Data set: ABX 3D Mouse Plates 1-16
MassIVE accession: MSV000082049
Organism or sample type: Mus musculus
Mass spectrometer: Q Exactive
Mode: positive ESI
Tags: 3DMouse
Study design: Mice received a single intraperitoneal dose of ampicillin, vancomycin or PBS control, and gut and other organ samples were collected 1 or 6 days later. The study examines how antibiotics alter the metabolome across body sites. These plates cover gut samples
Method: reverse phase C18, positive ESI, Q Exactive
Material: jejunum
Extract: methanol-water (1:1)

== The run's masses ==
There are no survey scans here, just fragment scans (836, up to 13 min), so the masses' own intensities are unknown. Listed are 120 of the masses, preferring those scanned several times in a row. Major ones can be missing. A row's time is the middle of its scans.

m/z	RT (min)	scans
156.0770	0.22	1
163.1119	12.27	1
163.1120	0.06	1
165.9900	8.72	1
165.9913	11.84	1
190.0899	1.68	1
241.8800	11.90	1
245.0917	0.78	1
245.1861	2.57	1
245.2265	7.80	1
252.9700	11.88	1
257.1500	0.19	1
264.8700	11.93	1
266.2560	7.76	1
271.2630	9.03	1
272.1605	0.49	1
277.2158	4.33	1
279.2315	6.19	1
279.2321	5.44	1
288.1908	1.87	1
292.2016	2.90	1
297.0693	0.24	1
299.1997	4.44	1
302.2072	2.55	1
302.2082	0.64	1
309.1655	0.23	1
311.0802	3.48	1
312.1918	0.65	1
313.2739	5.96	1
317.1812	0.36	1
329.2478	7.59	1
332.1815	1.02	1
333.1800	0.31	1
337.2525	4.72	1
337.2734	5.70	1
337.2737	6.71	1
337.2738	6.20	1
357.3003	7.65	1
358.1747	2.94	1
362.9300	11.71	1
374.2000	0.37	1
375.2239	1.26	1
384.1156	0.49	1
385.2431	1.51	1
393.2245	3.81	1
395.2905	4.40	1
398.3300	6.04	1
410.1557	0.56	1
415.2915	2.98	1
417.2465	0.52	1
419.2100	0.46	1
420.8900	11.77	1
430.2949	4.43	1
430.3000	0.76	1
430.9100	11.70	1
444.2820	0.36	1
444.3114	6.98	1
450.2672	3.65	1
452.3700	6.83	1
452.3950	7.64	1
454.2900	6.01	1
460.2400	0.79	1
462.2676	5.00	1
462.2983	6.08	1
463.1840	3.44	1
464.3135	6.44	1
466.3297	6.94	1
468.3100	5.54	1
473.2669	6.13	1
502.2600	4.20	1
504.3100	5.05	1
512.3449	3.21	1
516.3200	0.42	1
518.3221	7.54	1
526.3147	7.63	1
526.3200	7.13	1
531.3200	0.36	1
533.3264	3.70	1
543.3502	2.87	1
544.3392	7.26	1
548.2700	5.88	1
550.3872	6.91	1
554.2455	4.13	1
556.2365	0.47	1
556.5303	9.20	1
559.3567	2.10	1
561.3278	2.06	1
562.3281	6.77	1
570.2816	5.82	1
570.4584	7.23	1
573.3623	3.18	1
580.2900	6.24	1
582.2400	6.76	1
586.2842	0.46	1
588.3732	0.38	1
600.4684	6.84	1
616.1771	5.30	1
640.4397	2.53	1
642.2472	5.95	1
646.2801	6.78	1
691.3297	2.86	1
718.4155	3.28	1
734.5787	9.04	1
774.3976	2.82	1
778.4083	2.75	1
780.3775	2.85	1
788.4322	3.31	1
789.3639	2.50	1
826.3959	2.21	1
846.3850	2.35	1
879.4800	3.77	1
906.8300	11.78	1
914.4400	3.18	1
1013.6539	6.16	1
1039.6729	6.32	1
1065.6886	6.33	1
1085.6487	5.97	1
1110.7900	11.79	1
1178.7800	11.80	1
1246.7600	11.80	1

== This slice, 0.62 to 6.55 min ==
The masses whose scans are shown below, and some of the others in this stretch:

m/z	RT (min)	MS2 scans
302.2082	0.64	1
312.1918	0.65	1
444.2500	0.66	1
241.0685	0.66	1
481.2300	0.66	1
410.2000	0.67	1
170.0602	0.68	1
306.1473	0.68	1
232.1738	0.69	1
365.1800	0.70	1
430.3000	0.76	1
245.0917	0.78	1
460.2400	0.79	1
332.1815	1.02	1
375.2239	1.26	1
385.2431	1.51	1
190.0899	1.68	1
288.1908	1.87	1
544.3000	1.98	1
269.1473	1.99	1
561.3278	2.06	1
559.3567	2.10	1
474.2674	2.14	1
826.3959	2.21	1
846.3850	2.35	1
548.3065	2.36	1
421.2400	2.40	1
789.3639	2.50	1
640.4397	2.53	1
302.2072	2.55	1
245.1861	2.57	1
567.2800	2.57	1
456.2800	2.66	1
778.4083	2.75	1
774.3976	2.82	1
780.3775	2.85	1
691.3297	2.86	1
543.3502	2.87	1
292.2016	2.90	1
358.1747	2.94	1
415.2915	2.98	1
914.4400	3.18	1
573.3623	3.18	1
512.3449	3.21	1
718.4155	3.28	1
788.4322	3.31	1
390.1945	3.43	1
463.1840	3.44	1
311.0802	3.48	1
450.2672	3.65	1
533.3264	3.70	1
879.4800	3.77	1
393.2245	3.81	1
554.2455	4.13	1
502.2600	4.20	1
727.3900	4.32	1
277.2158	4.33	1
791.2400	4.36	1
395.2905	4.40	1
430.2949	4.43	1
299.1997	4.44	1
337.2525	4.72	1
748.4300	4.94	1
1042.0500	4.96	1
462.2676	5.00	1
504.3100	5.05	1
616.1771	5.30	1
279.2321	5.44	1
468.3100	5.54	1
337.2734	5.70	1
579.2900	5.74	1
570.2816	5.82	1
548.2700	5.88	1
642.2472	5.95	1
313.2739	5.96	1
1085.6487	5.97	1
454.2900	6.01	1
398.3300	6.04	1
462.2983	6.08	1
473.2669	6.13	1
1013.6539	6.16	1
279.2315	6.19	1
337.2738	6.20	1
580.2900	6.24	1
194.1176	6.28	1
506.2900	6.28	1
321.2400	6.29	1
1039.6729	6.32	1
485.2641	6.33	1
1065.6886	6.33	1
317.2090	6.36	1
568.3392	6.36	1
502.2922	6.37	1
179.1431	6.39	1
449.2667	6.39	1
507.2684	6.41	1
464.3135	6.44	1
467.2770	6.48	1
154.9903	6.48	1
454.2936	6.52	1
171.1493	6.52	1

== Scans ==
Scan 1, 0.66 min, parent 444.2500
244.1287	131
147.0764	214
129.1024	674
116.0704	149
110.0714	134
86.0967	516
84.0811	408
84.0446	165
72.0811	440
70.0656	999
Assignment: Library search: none. Ranked ion formulas (unconfirmed): C24H34N3O5+, score 0.59. Top candidate: [M+H]+ of C24H33N3O5. Assuming C24H34N3O5+: assigned ions: 244.1287 C10H18N3O4+, 147.0764 C5H11N2O3+, 116.0704 C5H10NO2+, 110.0714 C5H8N3+, 86.0967 C5H12N+, 84.0811 C5H10N+, 84.0446 C4H6NO+, 72.0811 C4H10N+, 70.0656 C4H8N+.

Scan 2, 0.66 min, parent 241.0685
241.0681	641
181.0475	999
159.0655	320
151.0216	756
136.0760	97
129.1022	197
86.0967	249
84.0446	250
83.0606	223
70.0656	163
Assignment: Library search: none. No formula scored well. Precursor loses C2H4O2 to 181.0475. Low-mass fragments fit 159.0655 C7H11O4+, 136.0760 C8H10NO+, 84.0446 C4H6NO+, 83.0606 C4H7N2+, 70.0656 C4H8N+. Commonly read as 84.0446 (glutamate or glutamine fragment), 70.0656 (proline immonium), though other structures fit.

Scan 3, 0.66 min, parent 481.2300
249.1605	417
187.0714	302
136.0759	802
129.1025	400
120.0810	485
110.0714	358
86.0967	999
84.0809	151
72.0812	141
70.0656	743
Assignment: C22H33N4O8+; most likely C22H32N4O8 as [M+H]+. No structure assigned. Confidence 0.88.
Fragment ions:
  70.0656: C4H8N+
  72.0812: C4H10N+
  84.0809: C5H10N+
  86.0967: C5H12N+
  110.0714: C5H8N3+
  120.0810: C8H10N+
  136.0759: C8H10NO+
  187.0714: C7H11N2O4+
  249.1605: C14H21N2O2+

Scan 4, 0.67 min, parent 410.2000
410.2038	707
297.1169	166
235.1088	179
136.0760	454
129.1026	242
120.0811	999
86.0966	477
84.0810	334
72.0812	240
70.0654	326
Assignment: Best ion formula, uncertain: C16H29N5NaO6+. Another ion of the same compound would help confirm this. Confidence 0.70.
Fragment ions:
  70.0654: C4H8N+
  72.0812: C4H10N+
  84.0810: C5H10N+
  86.0966: C5H12N+
  120.0811: C8H10N+
  136.0760: C8H10NO+
  297.1169: C10H18N4NaO5+
  410.2038: C16H29N5NaO6+ (precursor)

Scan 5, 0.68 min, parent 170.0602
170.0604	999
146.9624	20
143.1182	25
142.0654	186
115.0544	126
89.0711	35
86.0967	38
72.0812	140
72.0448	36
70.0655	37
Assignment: The ion is C11H8NO+.

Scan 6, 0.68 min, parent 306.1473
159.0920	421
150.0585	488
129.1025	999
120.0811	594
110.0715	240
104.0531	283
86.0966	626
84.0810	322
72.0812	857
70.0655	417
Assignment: Best ion formula, uncertain: C15H20N3O4+. Confidence 0.64.
Fragment ions:
  70.0655: C4H8N+
  72.0812: C4H10N+
  84.0810: C5H10N+
  86.0966: C5H12N+
  110.0715: C5H8N3+
  120.0811: C8H10N+
  159.0920: C10H11N2+

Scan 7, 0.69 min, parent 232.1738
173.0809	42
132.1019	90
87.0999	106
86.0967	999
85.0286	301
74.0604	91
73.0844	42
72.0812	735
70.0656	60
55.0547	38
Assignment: C11H23N2O3+; most likely C11H22N2O3 as [M+H]+. No structure assigned. Confidence 0.91. Likely class: Carboxylic acids and derivatives. What was isolated is the M+1 isotope of that ion.

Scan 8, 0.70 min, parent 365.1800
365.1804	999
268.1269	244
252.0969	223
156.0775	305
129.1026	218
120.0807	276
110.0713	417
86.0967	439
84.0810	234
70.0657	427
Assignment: Best ion formula, uncertain: C15H26N4NaO5+. This spectrum alone may not be enough to confirm it. Confidence 0.64.
Fragment ions:
  70.0657: C4H8N+
  84.0810: C5H10N+
  86.0967: C5H12N+
  110.0713: C5H8N3+
  120.0807: C8H10N+
  156.0775: C6H10N3O2+
  268.1269: C10H19N3NaO4+ loss of C5H7NO
  365.1804: C15H26N4NaO5+ (precursor)

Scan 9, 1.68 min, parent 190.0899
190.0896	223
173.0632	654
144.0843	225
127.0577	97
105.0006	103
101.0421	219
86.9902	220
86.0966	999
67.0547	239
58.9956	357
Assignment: C8H16NO2S+; most likely C8H15NO2S as [M+H]+. No structure assigned. Confidence 0.99.
Fragment ions:
  58.9956: C2H3S+
  67.0547: C5H7+
  86.0966: C5H12N+
  86.9902: C3H3OS+
  101.0421: C5H9S+ loss of C3H7NO2
  105.0006: C3H5O2S+ loss of C5H11N
  127.0577: C7H11S+ loss of CH5NO2
  144.0843: C7H14NS+ loss of CH2O2
  173.0632: C8H13O2S+ loss of NH3
  190.0896: C8H16NO2S+ (precursor)
Candidates for C8H15NO2S [M+H]+, with the chance of each:
  2-(2-methylpropyl)-1,3-thiazolidine-4-carboxylic acid, CC(C)CC1NC(C(=O)O)CS1 (35%)
  2-butyl-1,3-thiazolidine-4-carboxylic acid, CCCCC1NC(C(=O)O)CS1 (17%)
  2-butan-2-yl-1,3-thiazolidine-4-carboxylic acid, CCC(C)C1NC(C(=O)O)CS1 (3%)
  something else (45%)

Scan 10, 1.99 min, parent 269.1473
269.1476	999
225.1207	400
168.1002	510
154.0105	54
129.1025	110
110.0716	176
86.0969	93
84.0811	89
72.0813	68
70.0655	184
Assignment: C11H22N2NaO4+; most likely C11H22N2O4 as [M+Na]+. No structure assigned. Confidence 0.91.
Fragment ions:
  70.0655: C4H8N+
  72.0813: C4H10N+
  84.0811: C5H10N+
  86.0969: C5H12N+
  154.0105: C4H5NNaO4+
  168.1002: C7H15NNaO2+
  225.1207: C9H18N2NaO3+ loss of C2H4O
  269.1476: C11H22N2NaO4+ (precursor)

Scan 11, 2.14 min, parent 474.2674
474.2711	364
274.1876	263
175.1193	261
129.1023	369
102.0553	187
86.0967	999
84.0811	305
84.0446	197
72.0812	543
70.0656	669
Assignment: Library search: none. No formula scored well. Low-mass fragments fit 102.0553 C4H8NO2+, 86.0967 C5H12N+, 84.0811 C5H10N+, 84.0446 C4H6NO+, 72.0812 C4H10N+, 70.0656 C4H8N+. Commonly read as 86.0967 (leucine or isoleucine immonium), 84.0811 (lysine or pipecolate immonium), 84.0446 (glutamate or glutamine fragment), though other structures fit.

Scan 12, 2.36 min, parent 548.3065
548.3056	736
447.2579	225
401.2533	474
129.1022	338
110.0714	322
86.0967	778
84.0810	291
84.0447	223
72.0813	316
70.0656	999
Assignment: C25H43N5NaO7+; most likely C25H43N5O7 as [M+Na]+. No structure assigned. Another ion of the same compound would help confirm this. Confidence 0.92.
Fragment ions:
  70.0656: C4H8N+
  72.0813: C4H10N+
  84.0447: C4H6NO+
  84.0810: C5H10N+
  86.0967: C5H12N+
  110.0714: C5H8N3+
  447.2579: C21H36N4NaO5+
  548.3056: C25H43N5NaO7+ (precursor)

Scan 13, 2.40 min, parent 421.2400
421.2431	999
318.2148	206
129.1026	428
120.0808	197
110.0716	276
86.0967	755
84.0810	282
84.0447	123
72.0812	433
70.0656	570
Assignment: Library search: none. No formula scored well. Low-mass fragments fit 120.0808 C8H10N+, 110.0716 C5H8N3+, 86.0967 C5H12N+, 84.0810 C5H10N+, 84.0447 C4H6NO+, 72.0812 C4H10N+, 70.0656 C4H8N+. Commonly read as 120.0808 (phenylalanine immonium), 110.0716 (histidine immonium), 86.0967 (leucine or isoleucine immonium), though other structures fit.

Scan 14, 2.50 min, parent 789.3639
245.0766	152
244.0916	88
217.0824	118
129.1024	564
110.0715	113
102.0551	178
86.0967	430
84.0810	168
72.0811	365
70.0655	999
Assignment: C32H53N8O15+; most likely C32H52N8O15 as [M+H]+. No structure assigned. A better scan would help confirm this. Confidence 0.87.
Fragment ions:
  70.0655: C4H8N+
  72.0811: C4H10N+
  84.0810: C5H10N+
  86.0967: C5H12N+
  102.0551: C4H8NO2+
  110.0715: C5H8N3+
  217.0824: C8H13N2O5+
  245.0766: C9H13N2O6+

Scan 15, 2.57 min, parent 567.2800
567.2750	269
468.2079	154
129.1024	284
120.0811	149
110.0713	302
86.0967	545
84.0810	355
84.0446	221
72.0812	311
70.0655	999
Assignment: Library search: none. No formula scored well. Low-mass fragments fit 120.0811 C8H10N+, 110.0713 C5H8N3+, 86.0967 C5H12N+, 84.0810 C5H10N+, 84.0446 C4H6NO+, 72.0812 C4H10N+, 70.0655 C4H8N+. Commonly read as 110.0713 (histidine immonium), 86.0967 (leucine or isoleucine immonium), 84.0810 (lysine or pipecolate immonium), though other structures fit.

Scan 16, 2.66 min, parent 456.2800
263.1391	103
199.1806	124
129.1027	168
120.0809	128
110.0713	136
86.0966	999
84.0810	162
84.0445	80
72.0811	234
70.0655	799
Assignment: C21H38N5O6+; most likely C21H37N5O6 as [M+H]+. No structure assigned. Confidence 0.77.
Fragment ions:
  70.0655: C4H8N+
  72.0811: C4H10N+
  84.0445: C4H6NO+
  84.0810: C5H10N+
  86.0966: C5H12N+
  110.0713: C5H8N3+
  120.0809: C8H10N+
  199.1806: C11H23N2O+
  263.1391: C14H19N2O3+

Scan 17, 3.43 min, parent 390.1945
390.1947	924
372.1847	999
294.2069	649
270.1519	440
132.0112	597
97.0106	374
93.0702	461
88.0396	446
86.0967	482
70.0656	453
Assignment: Best ion formula, uncertain: C18H32NO6S+. Confidence 0.66.
Fragment ions:
  70.0656: C4H8N+
  86.0967: C5H12N+
  88.0396: C3H6NO2+
  93.0702: C7H9+
  97.0106: C5H5S+
  132.0112: C4H6NO2S+
  270.1519: C14H24NO2S+
  294.2069: C17H28NO3+ loss of CH4O3S
  372.1847: C18H30NO5S+ loss of H2O
  390.1947: C18H32NO6S+ (precursor)

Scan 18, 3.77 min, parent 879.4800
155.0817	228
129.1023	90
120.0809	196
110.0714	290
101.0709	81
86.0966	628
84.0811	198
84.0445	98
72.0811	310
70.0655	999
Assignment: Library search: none. No formula scored well. Low-mass fragments fit 155.0817 C7H11N2O2+, 120.0809 C8H10N+, 110.0714 C5H8N3+, 101.0709 C4H9N2O+, 86.0966 C5H12N+, 84.0811 C5H10N+, 84.0445 C4H6NO+, 72.0811 C4H10N+, 70.0655 C4H8N+. Commonly read as 120.0809 (phenylalanine immonium), 110.0714 (histidine immonium), 86.0966 (leucine or isoleucine immonium), though other structures fit.

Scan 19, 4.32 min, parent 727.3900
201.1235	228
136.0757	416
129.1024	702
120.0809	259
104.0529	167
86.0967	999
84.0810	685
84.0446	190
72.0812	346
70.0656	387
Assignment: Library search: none. No formula scored well. Low-mass fragments fit 136.0757 C8H10NO+, 120.0809 C8H10N+, 86.0967 C5H12N+, 84.0810 C5H10N+, 84.0446 C4H6NO+, 72.0812 C4H10N+, 70.0656 C4H8N+. Commonly read as 136.0757 (tyrosine immonium), 120.0809 (phenylalanine immonium), 86.0967 (leucine or isoleucine immonium), though other structures fit.

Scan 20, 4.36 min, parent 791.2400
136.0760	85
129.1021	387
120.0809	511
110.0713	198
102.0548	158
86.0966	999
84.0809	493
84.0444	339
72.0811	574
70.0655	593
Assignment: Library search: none. No formula scored well. Low-mass fragments fit 136.0760 C8H10NO+, 120.0809 C8H10N+, 110.0713 C5H8N3+, 102.0548 C4H8NO2+, 86.0966 C5H12N+, 84.0809 C5H10N+, 84.0444 C4H6NO+, 72.0811 C4H10N+, 70.0655 C4H8N+. Commonly read as 120.0809 (phenylalanine immonium), 110.0713 (histidine immonium), 86.0966 (leucine or isoleucine immonium), though other structures fit.

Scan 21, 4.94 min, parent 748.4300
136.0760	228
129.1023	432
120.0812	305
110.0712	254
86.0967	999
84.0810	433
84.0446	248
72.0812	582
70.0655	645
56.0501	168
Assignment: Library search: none. No formula scored well. Low-mass fragments fit 136.0760 C8H10NO+, 120.0812 C8H10N+, 110.0712 C5H8N3+, 86.0967 C5H12N+, 84.0810 C5H10N+, 84.0446 C4H6NO+, 72.0812 C4H10N+, 70.0655 C4H8N+, 56.0501 C3H6N+. Commonly read as 136.0760 (tyrosine immonium), 120.0812 (phenylalanine immonium), 110.0712 (histidine immonium), though other structures fit.

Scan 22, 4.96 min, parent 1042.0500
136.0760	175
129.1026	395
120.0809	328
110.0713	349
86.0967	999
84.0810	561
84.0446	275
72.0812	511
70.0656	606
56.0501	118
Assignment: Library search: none. No formula scored well. Low-mass fragments fit 136.0760 C8H10NO+, 120.0809 C8H10N+, 110.0713 C5H8N3+, 86.0967 C5H12N+, 84.0810 C5H10N+, 84.0446 C4H6NO+, 72.0812 C4H10N+, 70.0656 C4H8N+, 56.0501 C3H6N+. Commonly read as 136.0760 (tyrosine immonium), 120.0809 (phenylalanine immonium), 110.0713 (histidine immonium), though other structures fit.

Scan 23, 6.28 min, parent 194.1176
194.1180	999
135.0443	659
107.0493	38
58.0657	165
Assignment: [M]+ of C11H16NO2; best candidate, uncertain: (4-carboxyphenyl)methyl-trimethylazanium, C[N+](C)(C)Cc1ccc(C(=O)O)cc1. Confidence 0.58.
Fragment ions:
  58.0657: C3H8N+
  107.0493: C7H7O+ loss of C4H9NO
  135.0443: C8H7O2+ loss of C3H9N
  194.1180: C11H16NO2+ (precursor)
Candidates for C11H16NO2 [M]+, with the chance of each:
  (4-carboxyphenyl)methyl-trimethylazanium, C[N+](C)(C)Cc1ccc(C(=O)O)cc1 (58%)
  (3-carboxyphenyl)methyl-trimethylazanium, C[N+](C)(C)Cc1cccc(C(=O)O)c1 (6%)
  something else (36%)

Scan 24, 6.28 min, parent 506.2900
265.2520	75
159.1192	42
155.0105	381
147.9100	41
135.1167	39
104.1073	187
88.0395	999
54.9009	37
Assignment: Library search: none. No formula scored well. Low-mass fragments fit 104.1073 C5H14NO+, 88.0395 C3H6NO2+. Commonly read as 104.1073 (choline), though other structures fit.

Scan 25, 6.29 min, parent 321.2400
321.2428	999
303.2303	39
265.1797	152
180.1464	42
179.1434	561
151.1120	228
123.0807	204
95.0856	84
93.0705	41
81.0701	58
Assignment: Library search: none. Ranked ion formulas (unconfirmed): C18H34NaO3+, score 0.09. Low-mass fragments fit 95.0856 C7H11+, 93.0705 C7H9+, 81.0701 C6H9+.

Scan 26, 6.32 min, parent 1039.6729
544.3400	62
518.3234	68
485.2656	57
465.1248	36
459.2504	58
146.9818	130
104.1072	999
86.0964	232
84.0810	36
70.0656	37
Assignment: Likely the lipid LPC 18:2 (C26H50NO7P, [2M+H]+). Another ion of the same compound would help confirm this. Confidence 0.84.
Fragment ions:
  86.0964: C5H12N+
  104.1072: C5H14NO+

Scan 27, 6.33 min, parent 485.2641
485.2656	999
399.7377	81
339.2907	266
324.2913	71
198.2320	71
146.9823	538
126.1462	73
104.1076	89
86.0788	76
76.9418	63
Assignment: Best ion formula, uncertain: C23H43NaO7P+. Another ion of the same compound would help confirm this. Confidence 0.89.
Fragment ions:
  146.9823: C2H5NaO4P+
  339.2907: C21H39O3+
  485.2656: C23H43NaO7P+ (precursor)

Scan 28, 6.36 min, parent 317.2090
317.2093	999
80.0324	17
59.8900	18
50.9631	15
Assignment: Best ion formula, uncertain: C18H30NaO3+. A better scan would help confirm this.

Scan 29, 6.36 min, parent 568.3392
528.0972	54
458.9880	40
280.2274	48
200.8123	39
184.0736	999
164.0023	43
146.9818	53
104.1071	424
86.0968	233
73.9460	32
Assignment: Tentatively the lipid LPC 22:6 (C30H50NO7P, [M+H]+). Confidence 0.54.
Fragment ions:
  86.0968: C5H12N+
  104.1071: C5H14NO+
  184.0736: C5H15NO4P+
  280.2274: C17H30NO2+

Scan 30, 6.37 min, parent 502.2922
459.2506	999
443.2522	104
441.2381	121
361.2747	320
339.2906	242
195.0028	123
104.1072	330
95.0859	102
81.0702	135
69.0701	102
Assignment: C23H46NNaO7P+; most likely C23H46NO7P as [M+Na]+. No structure assigned. Confidence 0.97. Likely class: Glycerophospholipids.
Fragment ions:
  69.0701: C5H9+
  81.0702: C6H9+
  95.0859: C7H11+
  104.1072: C5H14NO+
  195.0028: C3H9NaO6P+
  339.2906: C21H39O3+
  441.2381: C21H39NaO6P+ loss of C2H7NO
  443.2522: C21H41NaO6P+ loss of C2H5NO
  459.2506: C21H41NaO7P+ loss of C2H5N

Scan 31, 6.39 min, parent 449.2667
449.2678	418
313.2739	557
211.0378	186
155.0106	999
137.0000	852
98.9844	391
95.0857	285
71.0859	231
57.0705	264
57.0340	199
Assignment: Best ion formula, uncertain: C22H42O7P+. Another ion of the same compound would help confirm this. Confidence 0.58.
Fragment ions:
  57.0340: C3H5O+
  57.0705: C4H9+
  71.0859: C5H11+
  95.0857: C7H11+
  98.9844: H4O4P+
  137.0000: C3H6O4P+
  155.0106: C3H8O5P+
  211.0378: C6H12O6P+
  313.2739: C19H37O3+
  449.2678: C22H42O7P+ (precursor)

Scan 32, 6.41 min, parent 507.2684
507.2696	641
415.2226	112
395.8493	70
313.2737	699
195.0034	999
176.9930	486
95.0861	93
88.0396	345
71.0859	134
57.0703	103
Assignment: Likely the lipid LPG 16:0 (C22H45O9P, [M+Na]+). Confidence 0.90.
Fragment ions:
  57.0703: C4H9+
  71.0859: C5H11+
  95.0861: C7H11+
  176.9930: C3H7NaO5P+
  195.0034: C3H9NaO6P+
  313.2737: C19H37O3+
  415.2226: C19H37NaO6P+ loss of C3H8O3
  507.2696: C22H45NaO9P+ (precursor)

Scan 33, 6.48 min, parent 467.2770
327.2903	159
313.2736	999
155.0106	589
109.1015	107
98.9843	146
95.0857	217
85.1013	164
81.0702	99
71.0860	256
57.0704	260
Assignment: Best ion formula, uncertain: C22H44O8P+. Confidence 0.68.
Fragment ions:
  57.0704: C4H9+
  71.0860: C5H11+
  81.0702: C6H9+
  85.1013: C6H13+
  95.0857: C7H11+
  98.9843: H4O4P+
  109.1015: C8H13+
  155.0106: C3H8O5P+
  313.2736: C19H37O3+
  327.2903: C20H39O3+

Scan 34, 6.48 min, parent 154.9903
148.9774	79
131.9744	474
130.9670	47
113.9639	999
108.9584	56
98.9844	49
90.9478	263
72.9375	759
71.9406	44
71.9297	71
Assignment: Reads as inorganic or metal-containing ion. Confidence 0.80.

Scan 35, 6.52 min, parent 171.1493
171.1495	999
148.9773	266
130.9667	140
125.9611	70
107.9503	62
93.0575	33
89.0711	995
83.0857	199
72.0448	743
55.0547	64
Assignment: [M+H]+ of C9H18N2O; best candidate, uncertain: 3-Cyclohexyl-1,1-dimethylurea, CN(C)C(=O)NC1CCCCC1. Confidence 0.58.
Fragment ions:
  55.0547: C4H7+
  72.0448: C3H6NO+ loss of C6H13N
  83.0857: C6H11+ loss of C3H8N2O
  89.0711: C3H9N2O+ loss of C6H10
  171.1495: C9H19N2O+ (precursor)
Candidates for C9H18N2O [M+H]+, with the chance of each:
  3-Cyclohexyl-1,1-dimethylurea, CN(C)C(=O)NC1CCCCC1 (58%)
  something else (42%)

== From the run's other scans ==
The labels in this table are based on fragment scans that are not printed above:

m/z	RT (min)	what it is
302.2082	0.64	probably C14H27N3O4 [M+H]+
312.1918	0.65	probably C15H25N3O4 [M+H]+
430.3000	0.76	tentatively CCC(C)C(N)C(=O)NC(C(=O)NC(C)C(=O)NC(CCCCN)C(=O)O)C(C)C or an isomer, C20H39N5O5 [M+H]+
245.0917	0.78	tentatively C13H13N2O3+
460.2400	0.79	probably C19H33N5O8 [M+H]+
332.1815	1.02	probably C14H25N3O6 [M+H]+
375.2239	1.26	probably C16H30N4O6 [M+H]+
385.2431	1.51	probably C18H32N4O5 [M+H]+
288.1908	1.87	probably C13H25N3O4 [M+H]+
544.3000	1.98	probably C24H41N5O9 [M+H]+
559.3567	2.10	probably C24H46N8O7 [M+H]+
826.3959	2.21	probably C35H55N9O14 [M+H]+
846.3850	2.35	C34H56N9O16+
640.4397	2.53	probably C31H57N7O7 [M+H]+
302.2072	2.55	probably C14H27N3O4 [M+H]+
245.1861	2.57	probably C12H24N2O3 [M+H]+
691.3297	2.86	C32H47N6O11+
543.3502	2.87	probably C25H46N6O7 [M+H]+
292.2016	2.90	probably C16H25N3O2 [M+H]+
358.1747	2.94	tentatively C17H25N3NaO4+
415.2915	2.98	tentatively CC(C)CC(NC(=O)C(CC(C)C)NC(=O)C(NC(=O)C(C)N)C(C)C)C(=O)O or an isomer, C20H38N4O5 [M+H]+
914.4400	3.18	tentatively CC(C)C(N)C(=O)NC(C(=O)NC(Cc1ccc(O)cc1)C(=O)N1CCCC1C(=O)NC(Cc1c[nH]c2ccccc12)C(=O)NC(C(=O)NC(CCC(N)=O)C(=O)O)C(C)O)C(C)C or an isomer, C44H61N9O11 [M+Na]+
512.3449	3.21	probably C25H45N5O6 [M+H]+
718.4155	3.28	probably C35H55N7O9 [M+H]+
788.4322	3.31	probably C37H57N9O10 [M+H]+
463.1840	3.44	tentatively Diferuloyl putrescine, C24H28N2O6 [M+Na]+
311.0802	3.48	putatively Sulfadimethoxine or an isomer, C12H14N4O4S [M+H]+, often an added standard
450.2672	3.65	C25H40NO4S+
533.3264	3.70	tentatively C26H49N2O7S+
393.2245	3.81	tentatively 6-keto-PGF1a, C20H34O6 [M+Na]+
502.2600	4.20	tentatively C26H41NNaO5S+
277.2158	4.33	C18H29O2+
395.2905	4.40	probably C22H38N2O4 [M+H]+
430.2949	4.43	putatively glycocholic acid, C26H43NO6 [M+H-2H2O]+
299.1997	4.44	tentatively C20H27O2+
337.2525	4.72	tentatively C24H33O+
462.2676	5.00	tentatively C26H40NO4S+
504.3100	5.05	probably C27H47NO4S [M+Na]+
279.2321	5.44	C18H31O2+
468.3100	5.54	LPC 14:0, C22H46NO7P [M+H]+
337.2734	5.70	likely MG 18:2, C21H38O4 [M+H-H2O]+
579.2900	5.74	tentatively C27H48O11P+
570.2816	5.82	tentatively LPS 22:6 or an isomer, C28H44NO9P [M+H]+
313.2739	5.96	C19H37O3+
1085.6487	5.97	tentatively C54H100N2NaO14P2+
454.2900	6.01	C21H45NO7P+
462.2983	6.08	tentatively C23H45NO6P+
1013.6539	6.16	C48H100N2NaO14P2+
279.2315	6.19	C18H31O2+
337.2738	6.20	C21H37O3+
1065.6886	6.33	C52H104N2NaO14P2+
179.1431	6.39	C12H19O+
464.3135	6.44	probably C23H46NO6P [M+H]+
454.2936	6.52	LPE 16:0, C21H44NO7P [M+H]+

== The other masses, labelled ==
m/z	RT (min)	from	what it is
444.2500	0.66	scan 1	not assigned
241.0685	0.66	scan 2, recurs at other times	not assigned (perhaps background, or a peak's tail)
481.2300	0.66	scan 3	probably C22H32N4O8 [M+H]+
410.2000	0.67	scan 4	tentatively C16H29N5NaO6+
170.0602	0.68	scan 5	probably C11H8NO+
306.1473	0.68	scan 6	tentatively C15H20N3O4+
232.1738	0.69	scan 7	perhaps an isotope peak of C11H23N2O3+
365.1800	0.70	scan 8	tentatively C15H26N4NaO5+
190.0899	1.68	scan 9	probably C8H15NO2S [M+H]+
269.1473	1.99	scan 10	probably C11H22N2O4 [M+Na]+
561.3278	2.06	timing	probably [M+NH4]+ of the molecule that gives 544.3000 (C24H41N5O9)
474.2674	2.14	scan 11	not assigned
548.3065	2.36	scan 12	probably C25H43N5O7 [M+Na]+
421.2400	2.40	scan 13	not assigned
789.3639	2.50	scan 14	probably C32H52N8O15 [M+H]+
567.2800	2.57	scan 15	not assigned
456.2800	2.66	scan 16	probably C21H37N5O6 [M+H]+
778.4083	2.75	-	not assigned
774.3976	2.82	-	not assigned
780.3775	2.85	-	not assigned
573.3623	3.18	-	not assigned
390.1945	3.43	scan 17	tentatively C18H32NO6S+
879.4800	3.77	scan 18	not assigned
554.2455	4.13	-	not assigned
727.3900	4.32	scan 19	not assigned
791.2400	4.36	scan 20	not assigned
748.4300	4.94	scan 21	not assigned
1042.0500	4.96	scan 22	not assigned
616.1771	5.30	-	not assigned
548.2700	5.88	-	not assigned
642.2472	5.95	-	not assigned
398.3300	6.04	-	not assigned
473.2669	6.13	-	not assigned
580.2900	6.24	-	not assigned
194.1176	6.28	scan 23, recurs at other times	tentatively (4-carboxyphenyl)methyl-trimethylazanium, C11H16NO2 [M]+, usually a lab contaminant (perhaps background, or a peak's tail)
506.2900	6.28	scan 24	not assigned
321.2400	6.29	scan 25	not assigned
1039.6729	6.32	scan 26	likely LPC 18:2, C26H50NO7P [2M+H]+
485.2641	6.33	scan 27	tentatively C23H43NaO7P+
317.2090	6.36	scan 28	tentatively C18H30NaO3+
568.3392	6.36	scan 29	tentatively LPC 22:6, C30H50NO7P [M+H]+
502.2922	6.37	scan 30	probably C23H46NO7P [M+Na]+
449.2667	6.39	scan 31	tentatively C22H42O7P+
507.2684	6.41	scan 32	likely LPG 16:0, C22H45O9P [M+Na]+
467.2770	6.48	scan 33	tentatively C22H44O8P+
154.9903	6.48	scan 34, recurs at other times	probably an inorganic or metal-containing ion (perhaps background, or a peak's tail)
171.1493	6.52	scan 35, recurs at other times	tentatively 3-Cyclohexyl-1,1-dimethylurea, C9H18N2O [M+H]+ (perhaps background, or a peak's tail)

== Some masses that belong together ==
- At 1.98 min, 2 masses probably come from one molecule, C24H41N5O9: 544.3000 [M+H]+ and 561.3278 [M+NH4]+.